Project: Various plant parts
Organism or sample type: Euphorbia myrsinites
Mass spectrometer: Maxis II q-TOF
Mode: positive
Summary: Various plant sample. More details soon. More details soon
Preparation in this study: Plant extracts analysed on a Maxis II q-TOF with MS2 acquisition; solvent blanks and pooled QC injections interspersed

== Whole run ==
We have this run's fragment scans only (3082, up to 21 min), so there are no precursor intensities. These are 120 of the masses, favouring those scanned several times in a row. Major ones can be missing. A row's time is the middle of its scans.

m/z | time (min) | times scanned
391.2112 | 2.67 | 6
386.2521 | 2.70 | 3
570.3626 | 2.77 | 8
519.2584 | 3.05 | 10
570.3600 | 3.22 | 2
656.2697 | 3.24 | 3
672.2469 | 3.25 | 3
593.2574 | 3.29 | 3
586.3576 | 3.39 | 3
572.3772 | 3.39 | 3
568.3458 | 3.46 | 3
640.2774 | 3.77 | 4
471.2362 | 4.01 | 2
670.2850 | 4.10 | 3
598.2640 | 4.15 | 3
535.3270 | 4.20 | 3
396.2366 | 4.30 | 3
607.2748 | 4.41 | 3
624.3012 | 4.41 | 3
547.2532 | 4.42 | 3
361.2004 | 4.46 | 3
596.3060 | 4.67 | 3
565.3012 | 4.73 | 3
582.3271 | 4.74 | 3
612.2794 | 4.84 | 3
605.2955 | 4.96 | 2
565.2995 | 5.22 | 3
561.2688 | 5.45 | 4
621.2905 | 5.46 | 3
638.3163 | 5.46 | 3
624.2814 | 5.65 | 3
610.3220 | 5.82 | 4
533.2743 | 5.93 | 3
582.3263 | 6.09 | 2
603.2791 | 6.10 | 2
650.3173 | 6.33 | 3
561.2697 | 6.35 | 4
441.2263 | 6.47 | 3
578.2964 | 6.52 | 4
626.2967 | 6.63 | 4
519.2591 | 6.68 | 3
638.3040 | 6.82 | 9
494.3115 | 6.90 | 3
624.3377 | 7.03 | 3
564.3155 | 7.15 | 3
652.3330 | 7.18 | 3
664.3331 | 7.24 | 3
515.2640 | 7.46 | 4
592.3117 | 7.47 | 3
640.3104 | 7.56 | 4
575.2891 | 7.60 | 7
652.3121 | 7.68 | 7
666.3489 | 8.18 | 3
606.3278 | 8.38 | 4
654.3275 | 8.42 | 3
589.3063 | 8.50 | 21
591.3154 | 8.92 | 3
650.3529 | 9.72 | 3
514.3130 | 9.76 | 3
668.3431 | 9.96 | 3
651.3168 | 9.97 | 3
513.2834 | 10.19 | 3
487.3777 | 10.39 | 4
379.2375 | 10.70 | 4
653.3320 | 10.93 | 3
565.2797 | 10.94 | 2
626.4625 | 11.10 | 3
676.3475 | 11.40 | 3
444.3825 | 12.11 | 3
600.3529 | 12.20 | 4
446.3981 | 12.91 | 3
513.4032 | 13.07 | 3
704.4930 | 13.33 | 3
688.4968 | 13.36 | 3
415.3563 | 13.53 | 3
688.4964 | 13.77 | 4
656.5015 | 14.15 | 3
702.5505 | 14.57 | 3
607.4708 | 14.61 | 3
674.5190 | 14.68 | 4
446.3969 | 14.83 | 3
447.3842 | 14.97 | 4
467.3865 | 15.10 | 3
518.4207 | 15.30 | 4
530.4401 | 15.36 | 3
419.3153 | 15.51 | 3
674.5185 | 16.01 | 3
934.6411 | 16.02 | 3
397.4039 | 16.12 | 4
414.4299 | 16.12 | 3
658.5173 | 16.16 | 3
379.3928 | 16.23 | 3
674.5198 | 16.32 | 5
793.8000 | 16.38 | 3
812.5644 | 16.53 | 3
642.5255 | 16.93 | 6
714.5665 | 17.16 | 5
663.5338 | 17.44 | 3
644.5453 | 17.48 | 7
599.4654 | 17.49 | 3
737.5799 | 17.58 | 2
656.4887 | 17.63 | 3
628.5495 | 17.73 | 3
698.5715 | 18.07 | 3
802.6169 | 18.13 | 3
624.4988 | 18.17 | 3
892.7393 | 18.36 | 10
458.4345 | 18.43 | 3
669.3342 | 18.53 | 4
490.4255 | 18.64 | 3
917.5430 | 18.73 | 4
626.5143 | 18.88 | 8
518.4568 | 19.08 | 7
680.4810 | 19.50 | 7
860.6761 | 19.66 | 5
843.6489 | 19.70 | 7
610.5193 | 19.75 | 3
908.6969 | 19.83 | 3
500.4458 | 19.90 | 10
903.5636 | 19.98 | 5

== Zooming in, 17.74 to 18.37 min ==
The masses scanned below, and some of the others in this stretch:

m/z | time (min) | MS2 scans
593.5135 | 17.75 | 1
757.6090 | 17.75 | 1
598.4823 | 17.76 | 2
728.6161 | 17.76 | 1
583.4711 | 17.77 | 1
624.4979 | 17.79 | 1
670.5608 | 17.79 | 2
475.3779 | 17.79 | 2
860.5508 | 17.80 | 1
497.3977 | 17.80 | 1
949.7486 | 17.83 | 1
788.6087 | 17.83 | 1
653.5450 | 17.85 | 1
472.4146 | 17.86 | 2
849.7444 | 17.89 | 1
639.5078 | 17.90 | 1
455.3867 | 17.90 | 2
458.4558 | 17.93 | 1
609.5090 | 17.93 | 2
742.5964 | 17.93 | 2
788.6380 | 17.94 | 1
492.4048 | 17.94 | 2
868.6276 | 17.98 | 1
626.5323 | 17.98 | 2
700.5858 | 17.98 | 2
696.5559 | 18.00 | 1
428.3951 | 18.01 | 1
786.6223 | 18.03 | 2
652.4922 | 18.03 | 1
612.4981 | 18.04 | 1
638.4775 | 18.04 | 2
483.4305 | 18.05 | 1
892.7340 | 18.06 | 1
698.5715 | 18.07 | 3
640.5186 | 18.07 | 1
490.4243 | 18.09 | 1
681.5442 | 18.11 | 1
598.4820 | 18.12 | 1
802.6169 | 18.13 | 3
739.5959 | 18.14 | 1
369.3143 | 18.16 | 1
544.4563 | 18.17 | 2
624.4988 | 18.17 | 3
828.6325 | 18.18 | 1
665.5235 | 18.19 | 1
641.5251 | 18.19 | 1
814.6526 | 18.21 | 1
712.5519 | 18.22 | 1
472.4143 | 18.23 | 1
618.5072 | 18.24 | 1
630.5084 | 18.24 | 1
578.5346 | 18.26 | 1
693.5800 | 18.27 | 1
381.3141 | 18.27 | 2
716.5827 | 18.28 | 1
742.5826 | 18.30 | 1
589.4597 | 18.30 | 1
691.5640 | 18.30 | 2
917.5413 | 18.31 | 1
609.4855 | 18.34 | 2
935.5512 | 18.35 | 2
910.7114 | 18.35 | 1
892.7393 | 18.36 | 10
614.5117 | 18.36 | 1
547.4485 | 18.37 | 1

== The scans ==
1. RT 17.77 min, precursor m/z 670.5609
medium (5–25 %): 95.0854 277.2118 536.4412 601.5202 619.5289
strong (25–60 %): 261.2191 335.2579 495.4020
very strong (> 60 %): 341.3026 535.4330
The ion is C39H76NO7+. (p = 0.97).
Peaks: 95.0854: C7H11+ | 261.2191: C18H29O+ | 335.2579: C21H35O3+ | 341.3026: C21H41O3+ | 495.4020: C30H55O5+ | 536.4412: C33H60O5+•

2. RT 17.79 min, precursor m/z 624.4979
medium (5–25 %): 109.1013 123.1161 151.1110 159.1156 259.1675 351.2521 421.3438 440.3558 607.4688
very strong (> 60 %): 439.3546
Likely formula C40H62O4 ([M+NH4]+, ion C40H66NO4+). (p = 0.96).
Peaks: 109.1013: C8H13+ | 123.1161: C9H15+ | 151.1110: C10H15O+ | 159.1156: C12H15+ | 259.1675: C17H23O2+ | 351.2521: C21H35O4+ | 421.3438: C30H45O+ | 439.3546: C30H47O2+ | 607.4688: C40H63O4+ loss of NH3

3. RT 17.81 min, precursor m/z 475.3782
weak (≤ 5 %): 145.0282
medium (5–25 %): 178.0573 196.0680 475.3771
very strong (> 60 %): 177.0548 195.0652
Tentatively icosyl (E)-3-(4-hydroxy-3-methoxyphenyl)prop-2-enoate, CCCCCCCCCCCCCCCCCCCCOC(=O)C=Cc1ccc(O)c(OC)c1 or a related isomer (C30H50O4, [M+H]+). (p = 0.66).
Peaks: 145.0282: C9H5O2+ | 177.0548: C10H9O3+ | 195.0652: C10H11O4+ | 475.3771: precursor

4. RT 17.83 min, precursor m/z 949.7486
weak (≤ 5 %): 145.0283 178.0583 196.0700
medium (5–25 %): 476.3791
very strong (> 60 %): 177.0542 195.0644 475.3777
Appears at about the same time as scan 3, and together they fit one molecule, C30H50O4, as [M+H]+ there and [2M+H]+ here. That would make the ion C60H101O8+.
Peaks: 177.0542: C10H9O3+ | 195.0644: C10H11O4+ | 475.3777: C30H51O4+

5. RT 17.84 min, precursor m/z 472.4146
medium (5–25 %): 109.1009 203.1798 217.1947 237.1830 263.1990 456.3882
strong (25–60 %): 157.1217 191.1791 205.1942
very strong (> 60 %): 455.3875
Tentative composition C31H54NO2+. (p = 0.52).
Peaks: 109.1009: C8H13+ | 157.1217: C9H17O2+ | 191.1791: C14H23+ | 205.1942: C15H25+ | 217.1947: C16H25+ | 237.1830: C15H25O2+ | 263.1990: C17H27O2+ | 455.3875: C31H51O2+ loss of NH3

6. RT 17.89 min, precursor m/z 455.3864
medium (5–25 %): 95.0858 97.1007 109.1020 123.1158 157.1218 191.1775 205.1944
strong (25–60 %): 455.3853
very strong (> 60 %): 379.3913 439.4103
Tentative composition C31H51O2+. A better scan would help confirm this.

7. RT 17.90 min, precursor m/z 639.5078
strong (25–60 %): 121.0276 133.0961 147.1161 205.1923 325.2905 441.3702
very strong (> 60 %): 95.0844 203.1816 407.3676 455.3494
Tentative composition C40H67N2O4+. (p = 0.54).
Peaks: 95.0844: C7H11+ | 121.0276: C7H5O2+ | 147.1161: C11H15+ | 407.3676: C30H47+ | 441.3702: C30H49O2+ | 455.3494: C30H47O3+
Structure candidates for C40H66N2O4 [M+H]+, most likely first: CC(C)(C)OC(=O)N1CCN(C(=O)C23CCC(C4(C)CC4)C2C2CCC4C5(C)CCC(O)C(C)(C)C5CCC4(C)C2(C)CC3)CC1 0.13 | none of these 0.87

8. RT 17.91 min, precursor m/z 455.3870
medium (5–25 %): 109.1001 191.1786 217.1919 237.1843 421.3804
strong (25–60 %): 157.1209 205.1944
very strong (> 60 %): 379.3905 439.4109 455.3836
Tentative composition C31H51O2+. A better scan would help confirm this.

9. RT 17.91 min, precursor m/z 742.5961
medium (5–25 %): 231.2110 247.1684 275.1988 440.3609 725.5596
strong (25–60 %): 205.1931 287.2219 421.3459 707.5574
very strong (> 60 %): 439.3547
Tentative composition C46H80NO6+. (p = 0.79).
Peaks: 205.1931: C15H25+ | 231.2110: C17H27+ | 247.1684: C16H23O2+ | 275.1988: C18H27O2+ | 287.2219: C16H31O4+ | 421.3459: C30H45O+ | 439.3547: C30H47O2+ | 707.5574: C46H75O5+ loss of H2O + NH3

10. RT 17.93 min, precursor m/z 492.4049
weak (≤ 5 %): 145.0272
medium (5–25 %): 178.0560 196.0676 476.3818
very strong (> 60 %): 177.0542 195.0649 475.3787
Tentatively icosyl (E)-3-(4-hydroxy-3-methoxyphenyl)prop-2-enoate, CCCCCCCCCCCCCCCCCCCCOC(=O)C=Cc1ccc(O)c(OC)c1 or a related isomer (C30H50O4, [M+NH4]+). (p = 0.65).
Peaks: 145.0272: C9H5O2+ | 177.0542: C10H9O3+ | 195.0649: C10H11O4+ | 475.3787: C30H51O4+ loss of NH3

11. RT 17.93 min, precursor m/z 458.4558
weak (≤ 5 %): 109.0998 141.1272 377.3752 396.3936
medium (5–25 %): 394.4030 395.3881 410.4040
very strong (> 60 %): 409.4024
Candidate ion formulas, none certain: C28H60NO3+, score 0.87. The first would be C28H59NO3 as [M+H]+. Assuming C28H60NO3+: fragment formulas: 409.4024 C27H53O2+, 395.3881 C26H51O2+, 394.4030 C26H52NO+.

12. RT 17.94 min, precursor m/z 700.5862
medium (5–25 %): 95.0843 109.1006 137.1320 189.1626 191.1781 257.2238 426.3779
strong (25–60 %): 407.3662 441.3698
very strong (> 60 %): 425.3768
Likely formula C44H74O5 ([M+NH4]+, ion C44H78NO5+). (p = 0.81).
Peaks: 95.0843: C7H11+ | 109.1006: C8H13+ | 137.1320: C10H17+ | 189.1626: C14H21+ | 191.1781: C14H23+ | 257.2238: C19H29+ | 407.3662: C30H47+ | 425.3768: C30H49O+ | 441.3698: C30H49O2+

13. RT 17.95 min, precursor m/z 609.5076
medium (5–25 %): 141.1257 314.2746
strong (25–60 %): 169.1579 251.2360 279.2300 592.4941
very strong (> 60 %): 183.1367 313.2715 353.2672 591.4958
Tentative composition C37H69O6+.
Peaks: 141.1257: C9H17O+ | 169.1579: C11H21O+ | 183.1367: C11H19O2+ | 251.2360: C17H31O+ | 279.2300: C18H31O2+ | 313.2715: C19H37O3+ | 353.2672: C21H37O4+ | 591.4958: C37H67O5+ loss of H2O

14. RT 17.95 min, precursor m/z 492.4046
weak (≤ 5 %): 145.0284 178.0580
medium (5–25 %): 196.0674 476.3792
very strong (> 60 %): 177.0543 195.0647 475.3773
Tentatively icosyl (E)-3-(4-hydroxy-3-methoxyphenyl)prop-2-enoate, CCCCCCCCCCCCCCCCCCCCOC(=O)C=Cc1ccc(O)c(OC)c1 or a related isomer (C30H50O4, [M+NH4]+). (p = 0.65).
Peaks: 145.0284: C9H5O2+ | 177.0543: C10H9O3+ | 195.0647: C10H11O4+ | 475.3773: C30H51O4+ loss of NH3

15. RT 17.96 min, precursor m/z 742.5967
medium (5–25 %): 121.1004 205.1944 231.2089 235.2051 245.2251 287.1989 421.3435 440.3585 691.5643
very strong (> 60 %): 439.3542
Tentative composition C46H80NO6+. (p = 0.57).
Peaks: 205.1944: C15H25+ | 231.2089: C17H27+ | 235.2051: C16H27O+ | 245.2251: C18H29+ | 287.1989: C19H27O2+ | 421.3435: C30H45O+ | 439.3542: C30H47O2+

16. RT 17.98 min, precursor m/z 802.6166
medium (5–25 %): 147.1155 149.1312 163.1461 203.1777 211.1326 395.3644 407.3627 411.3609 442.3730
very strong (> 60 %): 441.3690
Tentative composition C48H84NO8+. (p = 0.72).
Peaks: 147.1155: C11H15+ | 203.1777: C15H23+ | 211.1326: C12H19O3+ | 395.3644: C29H47+ | 411.3609: C29H47O+ | 441.3690: C30H49O2+

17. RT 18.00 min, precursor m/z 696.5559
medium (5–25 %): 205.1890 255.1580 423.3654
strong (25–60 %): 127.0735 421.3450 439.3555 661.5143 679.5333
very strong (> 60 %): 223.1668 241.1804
Tentative composition C44H74NO5+. (p = 0.84).
Peaks: 241.1804: C17H23N+• | 255.1580: C14H23O4+ | 421.3450: C30H45O+ | 439.3555: C30H47O2+ | 661.5143: C44H69O4+ loss of H2O + NH3

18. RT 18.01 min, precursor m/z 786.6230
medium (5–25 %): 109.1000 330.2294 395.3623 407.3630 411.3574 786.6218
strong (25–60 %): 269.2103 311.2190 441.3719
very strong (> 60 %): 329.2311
Fragments with one fitting formula: 109.1000 C8H13+.

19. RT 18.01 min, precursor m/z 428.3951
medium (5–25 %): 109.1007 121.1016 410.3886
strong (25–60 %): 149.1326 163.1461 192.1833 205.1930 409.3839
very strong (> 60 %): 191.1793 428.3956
The ion is C30H51O+. The selected precursor is its M+1 isotope peak. (p = 0.94)

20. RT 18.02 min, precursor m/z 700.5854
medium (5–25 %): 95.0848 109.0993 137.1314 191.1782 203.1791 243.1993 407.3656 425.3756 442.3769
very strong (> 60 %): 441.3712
Tentative composition C44H78NO5+. (p = 0.81).
Peaks: 95.0848: C7H11+ | 137.1314: C10H17+ | 191.1782: C14H23+ | 203.1791: C15H23+ | 407.3656: C30H47+ | 425.3756: C30H49O+ | 441.3712: C30H49O2+

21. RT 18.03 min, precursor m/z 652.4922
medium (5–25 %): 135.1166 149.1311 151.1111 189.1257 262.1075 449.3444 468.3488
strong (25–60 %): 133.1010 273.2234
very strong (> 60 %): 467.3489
Tentative composition C41H66NO5+. (p = 0.81).
Peaks: 135.1166: C10H15+ | 151.1111: C10H15O+ | 189.1257: C13H17O+ | 262.1075: C14H16NO4+ | 467.3489: C31H47O3+

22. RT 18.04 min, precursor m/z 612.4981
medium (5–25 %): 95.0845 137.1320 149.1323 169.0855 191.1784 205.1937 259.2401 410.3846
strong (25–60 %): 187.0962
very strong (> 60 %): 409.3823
Likely formula C39H62O4 ([M+NH4]+, ion C39H66NO4+). (p = 0.87).
Peaks: 95.0845: C7H11+ | 137.1320: C10H17+ | 169.0855: C9H13O3+ | 187.0962: C9H15O4+ | 191.1784: C14H23+ | 205.1937: C15H25+ | 259.2401: C19H31+ | 409.3823: C30H49+

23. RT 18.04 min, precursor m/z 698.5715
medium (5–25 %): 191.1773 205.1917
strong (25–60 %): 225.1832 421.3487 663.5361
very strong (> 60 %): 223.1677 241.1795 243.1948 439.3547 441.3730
No annotation.

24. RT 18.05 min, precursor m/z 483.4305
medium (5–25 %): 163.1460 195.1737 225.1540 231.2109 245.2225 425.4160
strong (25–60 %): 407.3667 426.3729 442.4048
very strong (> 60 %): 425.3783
Likely formula C32H54N2O ([M+H]+, ion C32H55N2O+). A better scan would help confirm this. (p = 0.77).
Peaks: 195.1737: C13H23O+ | 231.2109: C17H27+ | 407.3667: C30H47+ loss of C2H8N2O | 425.3783: C30H49O+ loss of C2H6N2 | 426.3729: C29H48NO+ loss of C3H7N | 442.4048: C30H52NO+ loss of C2H3N

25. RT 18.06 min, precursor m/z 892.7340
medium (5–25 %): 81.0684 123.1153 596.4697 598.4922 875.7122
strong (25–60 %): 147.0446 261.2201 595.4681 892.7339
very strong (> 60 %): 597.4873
Level 3: TG 54:8 | C57H94O6 | [M+NH4]+.
Peaks: 123.1153: C9H15+ | 261.2201: C18H29O+ | 595.4681: C39H63O4+ | 597.4873: C39H65O4+ | 875.7122: C57H95O6+ loss of NH3 | 892.7339: precursor

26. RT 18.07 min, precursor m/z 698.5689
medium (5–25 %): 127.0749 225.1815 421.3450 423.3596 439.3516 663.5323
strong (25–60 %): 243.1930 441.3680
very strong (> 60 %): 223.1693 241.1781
Tentative composition C44H76NO5+.
Peaks: 127.0749: C7H11O2+ | 223.1693: C14H23O2+ | 241.1781: C14H25O3+ | 243.1930: C14H27O3+ | 421.3450: C30H45O+ | 423.3596: C30H47O+ | 441.3680: C30H49O2+ | 663.5323: C44H71O4+ loss of H2O + NH3

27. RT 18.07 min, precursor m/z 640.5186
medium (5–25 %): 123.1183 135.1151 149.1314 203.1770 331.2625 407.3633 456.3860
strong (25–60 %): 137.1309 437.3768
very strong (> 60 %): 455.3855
Fragments with one fitting formula: 137.1309 C10H17+.

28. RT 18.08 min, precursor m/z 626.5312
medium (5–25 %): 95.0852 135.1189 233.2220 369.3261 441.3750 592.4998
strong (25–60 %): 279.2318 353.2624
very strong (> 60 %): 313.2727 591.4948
Tentative composition C37H72NO6+.
Peaks: 95.0852: C7H11+ | 279.2318: C18H31O2+ | 313.2727: C19H37O3+ | 591.4948: C37H67O5+ loss of H2O + NH3

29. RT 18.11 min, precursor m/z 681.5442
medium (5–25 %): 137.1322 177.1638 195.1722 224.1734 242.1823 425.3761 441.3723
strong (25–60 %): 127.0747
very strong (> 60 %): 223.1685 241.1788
Tentative composition C44H73O5+. (p = 0.57).
Peaks: 127.0747: C7H11O2+ | 137.1322: C10H17+ | 177.1638: C13H21+ | 223.1685: C14H23O2+ | 241.1788: C14H25O3+ | 425.3761: C30H49O+ | 441.3723: C30H49O2+

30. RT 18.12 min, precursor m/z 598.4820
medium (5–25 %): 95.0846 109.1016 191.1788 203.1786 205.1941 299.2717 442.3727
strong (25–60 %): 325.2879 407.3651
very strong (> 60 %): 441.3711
Likely formula C38H60O4 ([M+NH4]+, ion C38H64NO4+). (p = 0.91).
Peaks: 95.0846: C7H11+ | 109.1016: C8H13+ | 191.1788: C14H23+ | 203.1786: C15H23+ | 205.1941: C15H25+ | 299.2717: C22H35+ | 325.2879: C24H37+ | 407.3651: C30H47+ | 441.3711: C30H49O2+

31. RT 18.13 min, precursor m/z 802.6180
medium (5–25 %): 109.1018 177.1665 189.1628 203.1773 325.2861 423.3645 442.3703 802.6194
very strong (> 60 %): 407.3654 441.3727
Tentative composition C48H84NO8+. (p = 0.72).
Peaks: 189.1628: C14H21+ | 203.1773: C15H23+ | 325.2861: C24H37+ | 407.3654: C30H47+ | 441.3727: C30H49O2+ | 802.6194: precursor

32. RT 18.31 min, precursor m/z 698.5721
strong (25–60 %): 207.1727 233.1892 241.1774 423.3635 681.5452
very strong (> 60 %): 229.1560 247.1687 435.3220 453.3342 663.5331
Tentative composition C44H76NO5+. (p = 0.57).
Peaks: 207.1727: C14H23O+ | 233.1892: C16H25O+ | 241.1774: C14H25O3+ | 247.1687: C16H23O2+ | 453.3342: C30H45O3+ | 663.5331: C44H71O4+ loss of H2O + NH3 | 681.5452: C44H73O5+ loss of NH3

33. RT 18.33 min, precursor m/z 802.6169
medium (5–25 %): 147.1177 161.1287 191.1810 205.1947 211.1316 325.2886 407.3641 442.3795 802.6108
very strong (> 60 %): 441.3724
Tentative composition C48H84NO8+. (p = 0.72).
Peaks: 205.1947: C15H25+ | 211.1316: C12H19O3+ | 325.2886: C24H37+ | 407.3641: C30H47+ | 441.3724: C30H49O2+ | 442.3795: C30H50O2+• | 802.6108: precursor

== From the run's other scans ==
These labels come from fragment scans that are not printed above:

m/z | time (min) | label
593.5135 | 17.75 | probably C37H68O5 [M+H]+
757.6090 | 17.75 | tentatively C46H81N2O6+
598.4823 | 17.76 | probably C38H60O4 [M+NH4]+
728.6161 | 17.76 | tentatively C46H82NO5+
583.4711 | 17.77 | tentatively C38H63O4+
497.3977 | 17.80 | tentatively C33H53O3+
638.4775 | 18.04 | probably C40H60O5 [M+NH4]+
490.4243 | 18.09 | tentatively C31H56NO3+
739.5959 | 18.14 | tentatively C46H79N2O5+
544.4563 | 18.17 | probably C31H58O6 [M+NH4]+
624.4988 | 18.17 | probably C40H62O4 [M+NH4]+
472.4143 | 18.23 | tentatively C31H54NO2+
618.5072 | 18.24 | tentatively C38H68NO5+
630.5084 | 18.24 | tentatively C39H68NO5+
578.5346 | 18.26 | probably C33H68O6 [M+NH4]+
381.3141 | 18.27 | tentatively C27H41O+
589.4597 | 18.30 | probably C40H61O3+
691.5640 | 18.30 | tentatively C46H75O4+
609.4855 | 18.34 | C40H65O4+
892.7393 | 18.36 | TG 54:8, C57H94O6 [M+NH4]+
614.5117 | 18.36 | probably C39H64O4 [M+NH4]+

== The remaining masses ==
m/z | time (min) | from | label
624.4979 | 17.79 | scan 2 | probably C40H62O4 [M+NH4]+
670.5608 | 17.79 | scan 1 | C39H76NO7+
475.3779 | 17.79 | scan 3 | tentatively icosyl (E)-3-(4-hydroxy-3-methoxyphenyl)prop-2-enoate or an isomer, C30H50O4 [M+H]+
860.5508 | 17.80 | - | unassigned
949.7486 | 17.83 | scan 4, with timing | probably [2M+H]+ of the molecule that gives 475.3779 (C30H50O4)
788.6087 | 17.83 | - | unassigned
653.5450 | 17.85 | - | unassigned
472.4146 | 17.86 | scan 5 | tentatively C31H54NO2+
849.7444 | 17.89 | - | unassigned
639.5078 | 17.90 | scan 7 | tentatively C40H67N2O4+
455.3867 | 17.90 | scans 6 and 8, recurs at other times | tentatively C31H51O2+ (perhaps background, or a peak's tail)
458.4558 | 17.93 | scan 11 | unassigned
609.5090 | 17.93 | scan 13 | tentatively C37H69O6+
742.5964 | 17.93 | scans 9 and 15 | tentatively C46H80NO6+
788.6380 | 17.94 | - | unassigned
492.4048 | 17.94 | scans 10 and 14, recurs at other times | tentatively icosyl (E)-3-(4-hydroxy-3-methoxyphenyl)prop-2-enoate or an isomer, C30H50O4 [M+NH4]+ (perhaps background, or a peak's tail)
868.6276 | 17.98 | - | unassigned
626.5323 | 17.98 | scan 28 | tentatively C37H72NO6+
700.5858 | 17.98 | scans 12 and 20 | probably C44H74O5 [M+NH4]+
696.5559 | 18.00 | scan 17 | tentatively C44H74NO5+
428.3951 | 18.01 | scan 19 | perhaps an isotope peak of C30H51O+
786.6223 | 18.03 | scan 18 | unassigned
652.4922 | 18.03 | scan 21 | tentatively C41H66NO5+
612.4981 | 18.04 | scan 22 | probably C39H62O4 [M+NH4]+
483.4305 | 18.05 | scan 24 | probably C32H54N2O [M+H]+
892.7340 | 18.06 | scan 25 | TG 54:8, C57H94O6 [M+NH4]+
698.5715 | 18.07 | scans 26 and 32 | tentatively C44H76NO5+
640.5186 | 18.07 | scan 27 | unassigned
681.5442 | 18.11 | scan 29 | tentatively C44H73O5+
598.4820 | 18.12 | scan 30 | probably C38H60O4 [M+NH4]+
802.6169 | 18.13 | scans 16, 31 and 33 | tentatively C48H84NO8+
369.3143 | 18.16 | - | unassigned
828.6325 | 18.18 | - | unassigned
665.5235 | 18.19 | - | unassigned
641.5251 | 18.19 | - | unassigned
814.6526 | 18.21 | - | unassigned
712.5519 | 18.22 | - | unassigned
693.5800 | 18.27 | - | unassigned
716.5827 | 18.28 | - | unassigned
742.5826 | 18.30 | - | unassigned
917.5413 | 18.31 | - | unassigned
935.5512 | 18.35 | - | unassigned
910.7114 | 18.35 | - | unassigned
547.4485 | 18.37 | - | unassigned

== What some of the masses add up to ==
- At 17.79 min, 2 masses probably come from one molecule, tentatively icosyl (E)-3-(4-hydroxy-3-methoxyphenyl)prop-2-enoate or an isomer (C30H50O4): 475.3779 [M+H]+ and 949.7486 [2M+H]+.